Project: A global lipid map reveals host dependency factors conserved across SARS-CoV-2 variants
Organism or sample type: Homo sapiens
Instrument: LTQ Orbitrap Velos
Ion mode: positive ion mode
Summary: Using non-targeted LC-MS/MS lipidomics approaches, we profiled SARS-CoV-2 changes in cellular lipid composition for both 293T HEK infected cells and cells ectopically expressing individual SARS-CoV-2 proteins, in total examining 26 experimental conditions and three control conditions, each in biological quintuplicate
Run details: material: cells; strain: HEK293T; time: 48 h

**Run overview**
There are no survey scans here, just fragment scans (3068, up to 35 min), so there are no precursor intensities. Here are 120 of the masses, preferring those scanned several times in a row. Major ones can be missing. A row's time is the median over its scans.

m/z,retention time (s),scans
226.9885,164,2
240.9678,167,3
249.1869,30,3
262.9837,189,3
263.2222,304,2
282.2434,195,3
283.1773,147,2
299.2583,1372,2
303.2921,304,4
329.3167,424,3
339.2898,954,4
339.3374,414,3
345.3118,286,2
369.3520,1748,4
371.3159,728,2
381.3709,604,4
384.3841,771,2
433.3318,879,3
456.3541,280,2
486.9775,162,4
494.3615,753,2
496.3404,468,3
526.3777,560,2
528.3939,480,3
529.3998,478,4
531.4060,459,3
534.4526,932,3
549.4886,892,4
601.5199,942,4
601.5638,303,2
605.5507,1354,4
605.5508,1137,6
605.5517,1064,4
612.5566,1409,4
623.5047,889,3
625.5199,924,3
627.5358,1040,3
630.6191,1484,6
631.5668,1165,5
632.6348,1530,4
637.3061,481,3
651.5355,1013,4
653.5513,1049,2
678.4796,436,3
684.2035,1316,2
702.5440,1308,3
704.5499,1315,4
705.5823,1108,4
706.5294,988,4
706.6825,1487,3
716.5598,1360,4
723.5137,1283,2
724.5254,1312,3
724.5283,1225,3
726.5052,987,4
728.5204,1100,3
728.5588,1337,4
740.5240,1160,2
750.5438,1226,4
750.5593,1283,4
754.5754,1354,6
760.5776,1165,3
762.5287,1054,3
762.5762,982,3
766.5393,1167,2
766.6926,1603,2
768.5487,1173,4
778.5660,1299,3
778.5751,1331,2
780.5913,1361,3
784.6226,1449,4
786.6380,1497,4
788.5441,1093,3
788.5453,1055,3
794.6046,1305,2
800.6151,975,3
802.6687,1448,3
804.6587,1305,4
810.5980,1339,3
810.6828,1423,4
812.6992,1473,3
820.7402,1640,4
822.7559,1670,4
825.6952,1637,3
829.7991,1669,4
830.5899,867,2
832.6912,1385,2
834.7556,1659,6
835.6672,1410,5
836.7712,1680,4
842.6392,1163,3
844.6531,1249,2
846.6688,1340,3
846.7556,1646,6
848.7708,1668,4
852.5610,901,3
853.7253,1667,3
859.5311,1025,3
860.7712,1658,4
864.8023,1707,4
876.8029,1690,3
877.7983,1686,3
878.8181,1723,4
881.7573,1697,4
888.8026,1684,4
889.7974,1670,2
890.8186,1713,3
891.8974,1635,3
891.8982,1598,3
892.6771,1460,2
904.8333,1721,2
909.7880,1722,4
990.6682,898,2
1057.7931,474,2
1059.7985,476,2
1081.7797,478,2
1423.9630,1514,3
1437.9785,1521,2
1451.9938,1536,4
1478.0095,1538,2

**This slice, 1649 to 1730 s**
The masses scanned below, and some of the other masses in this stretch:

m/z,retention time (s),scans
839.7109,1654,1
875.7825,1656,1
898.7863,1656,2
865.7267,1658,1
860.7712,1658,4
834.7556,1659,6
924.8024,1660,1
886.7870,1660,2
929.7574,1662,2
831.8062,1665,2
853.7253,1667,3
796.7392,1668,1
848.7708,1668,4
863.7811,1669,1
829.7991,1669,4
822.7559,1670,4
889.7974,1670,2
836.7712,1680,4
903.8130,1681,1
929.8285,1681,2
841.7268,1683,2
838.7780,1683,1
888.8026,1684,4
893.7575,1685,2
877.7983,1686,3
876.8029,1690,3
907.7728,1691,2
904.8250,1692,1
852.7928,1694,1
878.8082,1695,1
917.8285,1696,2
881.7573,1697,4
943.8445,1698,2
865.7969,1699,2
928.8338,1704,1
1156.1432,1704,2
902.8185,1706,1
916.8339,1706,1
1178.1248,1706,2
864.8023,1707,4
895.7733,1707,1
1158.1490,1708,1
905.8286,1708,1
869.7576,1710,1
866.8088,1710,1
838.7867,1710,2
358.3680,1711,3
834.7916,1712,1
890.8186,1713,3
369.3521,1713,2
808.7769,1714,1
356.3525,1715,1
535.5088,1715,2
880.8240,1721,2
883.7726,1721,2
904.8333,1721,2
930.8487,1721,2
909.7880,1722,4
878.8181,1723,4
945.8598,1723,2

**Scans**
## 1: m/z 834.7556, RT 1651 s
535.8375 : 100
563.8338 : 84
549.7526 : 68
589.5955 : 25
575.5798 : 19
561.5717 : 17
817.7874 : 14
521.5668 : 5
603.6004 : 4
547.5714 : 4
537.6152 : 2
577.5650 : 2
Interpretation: Best ion formula, uncertain: C52H100NO6+. Some main peaks are unassigned, so the spectrum may be mixed.

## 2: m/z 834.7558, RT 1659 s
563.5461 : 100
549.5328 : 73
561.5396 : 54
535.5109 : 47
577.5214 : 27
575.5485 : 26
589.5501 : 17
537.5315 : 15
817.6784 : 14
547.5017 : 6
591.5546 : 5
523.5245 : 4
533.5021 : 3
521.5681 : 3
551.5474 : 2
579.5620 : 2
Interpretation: Best ion formula, uncertain: C52H100NO6+.

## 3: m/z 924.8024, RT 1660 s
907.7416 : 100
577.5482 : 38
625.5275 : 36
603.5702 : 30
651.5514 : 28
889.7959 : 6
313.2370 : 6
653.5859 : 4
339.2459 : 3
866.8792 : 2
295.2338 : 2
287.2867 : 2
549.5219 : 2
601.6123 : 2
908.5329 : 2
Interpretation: Ion formula C59H106NO6+; adduct and structure open.

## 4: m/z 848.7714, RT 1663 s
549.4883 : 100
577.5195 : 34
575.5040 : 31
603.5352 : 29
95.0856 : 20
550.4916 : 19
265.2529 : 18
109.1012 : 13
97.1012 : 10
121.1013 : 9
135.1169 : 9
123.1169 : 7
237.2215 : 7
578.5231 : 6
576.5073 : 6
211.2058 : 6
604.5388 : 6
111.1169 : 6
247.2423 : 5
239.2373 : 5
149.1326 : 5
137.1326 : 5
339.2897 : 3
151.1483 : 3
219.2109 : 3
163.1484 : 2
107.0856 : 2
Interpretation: Level 3: TG 50:2 | C53H98O6 | [M+NH4]+.
Assigned peaks:
603.5352 C39H71O4+
577.5195 C37H69O4+
575.5040 C37H67O4+
549.4883 C35H65O4+
265.2529 C18H33O+
247.2423 C18H31+
239.2373 C16H31O+
237.2215 C16H29O+
211.2058 C14H27O+
149.1326 C11H17+
137.1326 C10H17+
135.1169 C10H15+
123.1169 C9H15+
121.1013 C9H13+
111.1169 C8H15+
109.1012 C8H13+
97.1012 C7H13+
95.0856 C7H11+

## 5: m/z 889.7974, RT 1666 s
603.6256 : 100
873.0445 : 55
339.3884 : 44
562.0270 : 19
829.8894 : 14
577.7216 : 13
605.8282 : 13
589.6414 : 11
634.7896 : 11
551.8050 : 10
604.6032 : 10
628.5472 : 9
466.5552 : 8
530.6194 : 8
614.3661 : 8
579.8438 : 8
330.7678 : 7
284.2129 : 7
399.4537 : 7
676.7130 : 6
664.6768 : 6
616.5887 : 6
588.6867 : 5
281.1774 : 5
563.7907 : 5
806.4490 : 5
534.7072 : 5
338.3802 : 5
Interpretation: Best ion formula, uncertain: C55H105N2O6+. Another ion of the same compound would help confirm this.

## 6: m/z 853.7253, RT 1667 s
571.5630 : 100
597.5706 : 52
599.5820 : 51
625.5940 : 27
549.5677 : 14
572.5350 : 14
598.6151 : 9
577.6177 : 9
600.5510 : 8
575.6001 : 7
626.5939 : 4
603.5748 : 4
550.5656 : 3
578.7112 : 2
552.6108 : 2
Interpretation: Elutes with scan 4, and together they fit one molecule, C53H98O6, as [M+NH4]+ there and [M+Na]+ here. The ion is then C53H98NaO6+.

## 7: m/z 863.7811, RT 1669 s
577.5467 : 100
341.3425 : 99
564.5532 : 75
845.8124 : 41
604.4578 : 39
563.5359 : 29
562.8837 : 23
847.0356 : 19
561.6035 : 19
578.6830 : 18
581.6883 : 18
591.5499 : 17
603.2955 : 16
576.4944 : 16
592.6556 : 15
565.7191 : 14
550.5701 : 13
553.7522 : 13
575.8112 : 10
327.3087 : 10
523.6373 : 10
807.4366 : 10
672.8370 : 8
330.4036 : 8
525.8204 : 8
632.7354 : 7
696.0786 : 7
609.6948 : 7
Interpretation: Best ion formula, uncertain: C53H103N2O6+. Another ion of the same compound would help confirm this.

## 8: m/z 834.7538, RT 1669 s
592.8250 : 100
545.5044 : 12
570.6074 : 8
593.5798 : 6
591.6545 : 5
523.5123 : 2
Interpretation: Best ion formula, uncertain: C52H100NO6+. A better scan would help confirm this. Some main peaks are unassigned, so the spectrum may be mixed.

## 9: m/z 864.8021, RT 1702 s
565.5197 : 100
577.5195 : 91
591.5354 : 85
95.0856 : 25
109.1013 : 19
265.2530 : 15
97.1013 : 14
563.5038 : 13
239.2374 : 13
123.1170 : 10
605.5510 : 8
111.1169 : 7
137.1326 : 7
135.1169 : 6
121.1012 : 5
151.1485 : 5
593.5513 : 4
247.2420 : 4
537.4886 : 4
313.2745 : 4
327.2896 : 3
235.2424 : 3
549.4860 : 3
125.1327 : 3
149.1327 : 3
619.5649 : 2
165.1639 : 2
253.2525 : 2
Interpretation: [M+NH4]+ of TG 51:1, C54H102O6 (rule-based lipid annotation). Only the total of carbons and double bonds is known.
Assigned peaks:
605.5510 C39H73O4+
593.5513 C38H73O4+
591.5354 C38H71O4+
577.5195 C37H69O4+
565.5197 C36H69O4+
563.5038 C36H67O4+
265.2530 C18H33O+
247.2420 C18H31+
239.2374 C16H31O+
151.1485 C11H19+
137.1326 C10H17+
135.1169 C10H15+
123.1170 C9H15+
121.1012 C9H13+
111.1169 C8H15+
109.1013 C8H13+
97.1013 C7H13+
95.0856 C7H11+

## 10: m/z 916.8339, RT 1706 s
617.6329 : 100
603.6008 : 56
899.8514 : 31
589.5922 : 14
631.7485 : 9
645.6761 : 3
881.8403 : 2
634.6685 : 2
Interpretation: Best ion formula, uncertain: C58H110NO6+.

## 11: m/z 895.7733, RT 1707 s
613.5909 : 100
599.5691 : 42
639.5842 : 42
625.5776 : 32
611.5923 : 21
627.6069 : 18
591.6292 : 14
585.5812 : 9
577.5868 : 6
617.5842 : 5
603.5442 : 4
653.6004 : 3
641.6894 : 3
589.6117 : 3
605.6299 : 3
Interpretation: Ion C56H104NaO6+, likely [M+Na]+ of C56H104O6; structure open. (p = 0.91). Likely class: Glycerolipids. A better scan would help confirm this.
Assigned peaks:
625.5776 C39H77O5+
617.5842 C39H78NaO3+
585.5812 C37H77O4+

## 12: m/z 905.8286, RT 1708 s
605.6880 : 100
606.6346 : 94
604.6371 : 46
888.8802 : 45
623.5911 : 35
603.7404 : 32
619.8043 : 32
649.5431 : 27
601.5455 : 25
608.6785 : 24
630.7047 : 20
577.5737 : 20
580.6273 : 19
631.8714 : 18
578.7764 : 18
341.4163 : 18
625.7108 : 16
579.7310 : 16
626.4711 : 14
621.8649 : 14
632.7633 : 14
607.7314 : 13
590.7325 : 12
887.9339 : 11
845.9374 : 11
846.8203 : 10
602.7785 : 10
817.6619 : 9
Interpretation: Best ion formula, uncertain: C56H109N2O6+. Another ion of the same compound would help confirm this.

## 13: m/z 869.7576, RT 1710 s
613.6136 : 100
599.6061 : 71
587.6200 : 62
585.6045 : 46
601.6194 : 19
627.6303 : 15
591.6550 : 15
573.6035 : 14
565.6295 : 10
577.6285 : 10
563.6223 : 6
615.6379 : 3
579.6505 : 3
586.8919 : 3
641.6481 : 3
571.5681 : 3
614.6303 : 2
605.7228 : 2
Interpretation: Appears at about the same time as scan 9, and the two masses fit one molecule, C54H102O6, as [M+NH4]+ there and [M+Na]+ here. So this ion is probably C54H102NaO6+.

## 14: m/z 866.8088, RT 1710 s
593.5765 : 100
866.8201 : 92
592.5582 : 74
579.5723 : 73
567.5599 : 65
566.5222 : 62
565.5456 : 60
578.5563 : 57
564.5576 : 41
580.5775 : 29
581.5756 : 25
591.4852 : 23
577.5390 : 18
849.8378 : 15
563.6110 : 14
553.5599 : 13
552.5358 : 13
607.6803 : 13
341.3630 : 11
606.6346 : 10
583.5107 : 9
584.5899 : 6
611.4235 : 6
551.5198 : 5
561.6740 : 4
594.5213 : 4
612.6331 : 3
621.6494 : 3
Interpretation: Best ion formula, uncertain: C54H106NO6+. What was isolated is the M+2 isotope of that ion.

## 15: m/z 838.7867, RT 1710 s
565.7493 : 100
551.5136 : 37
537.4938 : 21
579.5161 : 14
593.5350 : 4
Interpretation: Best ion formula, uncertain: C52H104NO6+.

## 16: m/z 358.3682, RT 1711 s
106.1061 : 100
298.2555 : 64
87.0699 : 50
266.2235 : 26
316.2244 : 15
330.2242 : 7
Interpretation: Best ion formula, uncertain: C22H48NO2+.

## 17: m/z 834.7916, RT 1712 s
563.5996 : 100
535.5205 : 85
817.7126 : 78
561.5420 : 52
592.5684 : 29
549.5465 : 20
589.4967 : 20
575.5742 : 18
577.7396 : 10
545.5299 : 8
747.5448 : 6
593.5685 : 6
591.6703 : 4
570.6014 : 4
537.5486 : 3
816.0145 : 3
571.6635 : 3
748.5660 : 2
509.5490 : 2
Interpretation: Best ion formula, uncertain: C53H104NO5+.

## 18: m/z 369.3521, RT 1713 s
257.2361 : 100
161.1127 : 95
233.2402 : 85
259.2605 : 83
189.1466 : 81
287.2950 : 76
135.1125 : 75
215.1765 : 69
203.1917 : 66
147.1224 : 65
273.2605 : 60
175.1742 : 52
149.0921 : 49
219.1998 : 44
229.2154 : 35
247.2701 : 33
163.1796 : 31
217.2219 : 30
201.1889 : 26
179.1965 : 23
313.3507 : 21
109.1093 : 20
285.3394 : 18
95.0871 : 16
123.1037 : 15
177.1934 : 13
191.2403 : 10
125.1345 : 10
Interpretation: Best ion formula, uncertain: C27H45+. A better scan would help confirm this. Some main peaks are unassigned, so the spectrum may be mixed.

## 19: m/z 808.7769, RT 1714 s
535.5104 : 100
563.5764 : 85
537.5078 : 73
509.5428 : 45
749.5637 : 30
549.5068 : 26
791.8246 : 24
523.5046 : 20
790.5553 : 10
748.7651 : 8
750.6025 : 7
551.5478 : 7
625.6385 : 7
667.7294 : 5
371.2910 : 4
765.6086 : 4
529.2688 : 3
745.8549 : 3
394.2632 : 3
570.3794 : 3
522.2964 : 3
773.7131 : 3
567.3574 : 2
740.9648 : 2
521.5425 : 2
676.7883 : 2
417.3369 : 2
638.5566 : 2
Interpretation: Best ion formula, uncertain: C51H102NO5+.

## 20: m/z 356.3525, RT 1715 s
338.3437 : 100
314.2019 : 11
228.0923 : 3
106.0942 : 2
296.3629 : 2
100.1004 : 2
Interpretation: Ion formula C22H46NO2+; adduct and structure open.

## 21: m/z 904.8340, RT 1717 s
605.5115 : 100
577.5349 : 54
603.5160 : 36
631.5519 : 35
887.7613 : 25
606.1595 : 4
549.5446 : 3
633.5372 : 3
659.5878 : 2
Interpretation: Ion formula C57H110NO6+; adduct and structure open. A better scan would help confirm this.

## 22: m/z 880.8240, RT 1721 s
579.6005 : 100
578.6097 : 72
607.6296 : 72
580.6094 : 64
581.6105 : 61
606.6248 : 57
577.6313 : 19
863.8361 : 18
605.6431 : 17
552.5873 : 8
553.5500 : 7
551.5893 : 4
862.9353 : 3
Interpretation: Best ion formula, uncertain: C55H108NO6+. What was isolated is the M+2 isotope of that ion.

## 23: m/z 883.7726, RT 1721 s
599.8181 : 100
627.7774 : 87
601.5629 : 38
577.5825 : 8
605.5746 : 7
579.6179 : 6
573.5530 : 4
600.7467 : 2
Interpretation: Ion formula C55H104NaO6+; adduct and structure open. A better scan would help confirm this.

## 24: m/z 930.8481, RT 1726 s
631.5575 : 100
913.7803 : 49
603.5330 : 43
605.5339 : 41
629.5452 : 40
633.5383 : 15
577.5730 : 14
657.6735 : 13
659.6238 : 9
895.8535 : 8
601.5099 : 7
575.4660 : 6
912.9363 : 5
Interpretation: Ion formula C59H112NO6+; adduct and structure open.

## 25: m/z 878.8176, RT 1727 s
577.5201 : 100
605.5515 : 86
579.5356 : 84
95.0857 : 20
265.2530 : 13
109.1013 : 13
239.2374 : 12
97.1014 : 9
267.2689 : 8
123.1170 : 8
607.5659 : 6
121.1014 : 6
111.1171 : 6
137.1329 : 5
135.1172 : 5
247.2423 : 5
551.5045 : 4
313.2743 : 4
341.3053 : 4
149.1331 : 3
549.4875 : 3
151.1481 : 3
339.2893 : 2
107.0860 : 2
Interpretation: triacylglycerol; TG 52:1; C55H104O6; [M+NH4]+.
Assigned peaks:
607.5659 C39H75O4+
605.5515 C39H73O4+
579.5356 C37H71O4+
577.5201 C37H69O4+
551.5045 C35H67O4+
341.3053 C21H41O3+
313.2743 C19H37O3+
267.2689 C18H35O+
265.2530 C18H33O+
247.2423 C18H31+
239.2374 C16H31O+
137.1329 C10H17+
135.1172 C10H15+
123.1170 C9H15+
121.1014 C9H13+
111.1171 C8H15+
109.1013 C8H13+
97.1014 C7H13+
95.0857 C7H11+

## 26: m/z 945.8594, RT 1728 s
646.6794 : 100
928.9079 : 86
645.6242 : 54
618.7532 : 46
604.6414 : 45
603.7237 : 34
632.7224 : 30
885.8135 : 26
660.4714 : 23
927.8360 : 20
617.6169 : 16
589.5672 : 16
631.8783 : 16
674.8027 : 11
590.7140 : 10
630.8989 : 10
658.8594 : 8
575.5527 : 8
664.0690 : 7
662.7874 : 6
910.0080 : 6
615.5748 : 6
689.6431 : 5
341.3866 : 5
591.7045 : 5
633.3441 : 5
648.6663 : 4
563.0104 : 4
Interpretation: Best ion formula, uncertain: C59H113N2O6+. Another ion of the same compound would help confirm this.

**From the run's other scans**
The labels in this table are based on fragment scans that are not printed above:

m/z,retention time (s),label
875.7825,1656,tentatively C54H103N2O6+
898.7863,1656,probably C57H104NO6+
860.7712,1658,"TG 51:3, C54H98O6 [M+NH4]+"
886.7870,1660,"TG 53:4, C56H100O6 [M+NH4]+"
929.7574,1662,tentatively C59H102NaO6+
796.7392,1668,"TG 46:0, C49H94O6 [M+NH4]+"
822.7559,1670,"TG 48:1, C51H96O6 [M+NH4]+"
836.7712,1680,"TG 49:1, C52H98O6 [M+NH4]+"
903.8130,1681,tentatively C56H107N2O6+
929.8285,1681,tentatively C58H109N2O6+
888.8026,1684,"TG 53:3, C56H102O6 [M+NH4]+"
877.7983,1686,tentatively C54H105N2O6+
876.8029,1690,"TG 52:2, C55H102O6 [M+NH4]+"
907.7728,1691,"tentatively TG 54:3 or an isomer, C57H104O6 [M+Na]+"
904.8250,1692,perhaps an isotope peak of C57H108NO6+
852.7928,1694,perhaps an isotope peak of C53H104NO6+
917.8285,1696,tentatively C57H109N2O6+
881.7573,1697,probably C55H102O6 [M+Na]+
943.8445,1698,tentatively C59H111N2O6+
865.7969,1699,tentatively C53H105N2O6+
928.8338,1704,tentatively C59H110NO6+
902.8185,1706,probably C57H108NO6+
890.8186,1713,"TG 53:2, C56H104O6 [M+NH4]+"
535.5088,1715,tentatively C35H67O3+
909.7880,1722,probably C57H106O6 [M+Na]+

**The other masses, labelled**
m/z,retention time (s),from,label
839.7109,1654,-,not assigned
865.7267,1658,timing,probably [M+Na]+ of the molecule that gives 860.7712 (TG 51:3)
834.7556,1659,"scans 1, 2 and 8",tentatively C52H100NO6+ (the spectrum may be mixed)
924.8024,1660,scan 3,probably C59H106NO6+
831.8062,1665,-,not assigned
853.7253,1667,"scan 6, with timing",probably [M+Na]+ of the molecule that gives 848.7708 (TG 50:2)
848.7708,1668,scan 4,"TG 50:2, C53H98O6 [M+NH4]+"
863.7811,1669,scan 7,tentatively C53H103N2O6+
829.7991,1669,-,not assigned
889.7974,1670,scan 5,tentatively C55H105N2O6+
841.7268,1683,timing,probably [M+Na]+ of the molecule that gives 836.7712 (TG 49:1)
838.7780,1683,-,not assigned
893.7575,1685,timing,probably [M+Na]+ of the molecule that gives 888.8026 (TG 53:3)
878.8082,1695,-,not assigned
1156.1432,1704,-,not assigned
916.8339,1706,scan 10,tentatively C58H110NO6+
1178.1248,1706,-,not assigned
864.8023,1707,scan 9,"TG 51:1, C54H102O6 [M+NH4]+"
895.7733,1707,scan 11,probably C56H104O6 [M+Na]+
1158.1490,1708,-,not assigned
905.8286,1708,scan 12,tentatively C56H109N2O6+
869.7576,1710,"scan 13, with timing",probably [M+Na]+ of the molecule that gives 864.8023 (TG 51:1)
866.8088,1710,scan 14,perhaps an isotope peak of C54H106NO6+
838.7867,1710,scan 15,tentatively C52H104NO6+
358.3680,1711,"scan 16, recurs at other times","tentatively C22H48NO2+ (perhaps background, or a peak's tail)"
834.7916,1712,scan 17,tentatively C53H104NO5+
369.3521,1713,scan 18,tentatively C27H45+ (the spectrum may be mixed)
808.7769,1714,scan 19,tentatively C51H102NO5+
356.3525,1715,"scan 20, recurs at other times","probably C22H46NO2+ (perhaps background, or a peak's tail)"
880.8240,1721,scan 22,perhaps an isotope peak of C55H108NO6+
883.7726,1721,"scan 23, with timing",probably [M+Na]+ of the molecule that gives 878.8181 (TG 52:1)
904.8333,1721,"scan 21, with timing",probably [M+NH4]+ of the molecule that gives 909.7880 (C57H106O6)
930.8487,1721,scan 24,probably C59H112NO6+
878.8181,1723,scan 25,"TG 52:1, C55H104O6 [M+NH4]+"
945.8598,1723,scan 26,tentatively C59H113N2O6+

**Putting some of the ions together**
- At 1658 s, 2 masses probably come from one molecule, TG 51:3 (C54H98O6): 860.7712 [M+NH4]+ and 865.7267 [M+Na]+.
- At 1668 s, 2 masses probably come from one molecule, TG 50:2 (C53H98O6): 848.7708 [M+NH4]+ and 853.7253 [M+Na]+.
- At 1680 s, 2 masses probably come from one molecule, TG 49:1 (C52H98O6): 836.7712 [M+NH4]+ and 841.7268 [M+Na]+.
- At 1684 s, 2 masses probably come from one molecule, TG 53:3 (C56H102O6): 888.8026 [M+NH4]+ and 893.7575 [M+Na]+.
- At 1707 s, 2 masses probably come from one molecule, TG 51:1 (C54H102O6): 864.8023 [M+NH4]+ and 869.7576 [M+Na]+.
- At 1722 s, 2 masses probably come from one molecule, C57H106O6: 909.7880 [M+Na]+ and 904.8333 [M+NH4]+.
- At 1723 s, 2 masses probably come from one molecule, TG 52:1 (C55H104O6): 878.8181 [M+NH4]+ and 883.7726 [M+Na]+.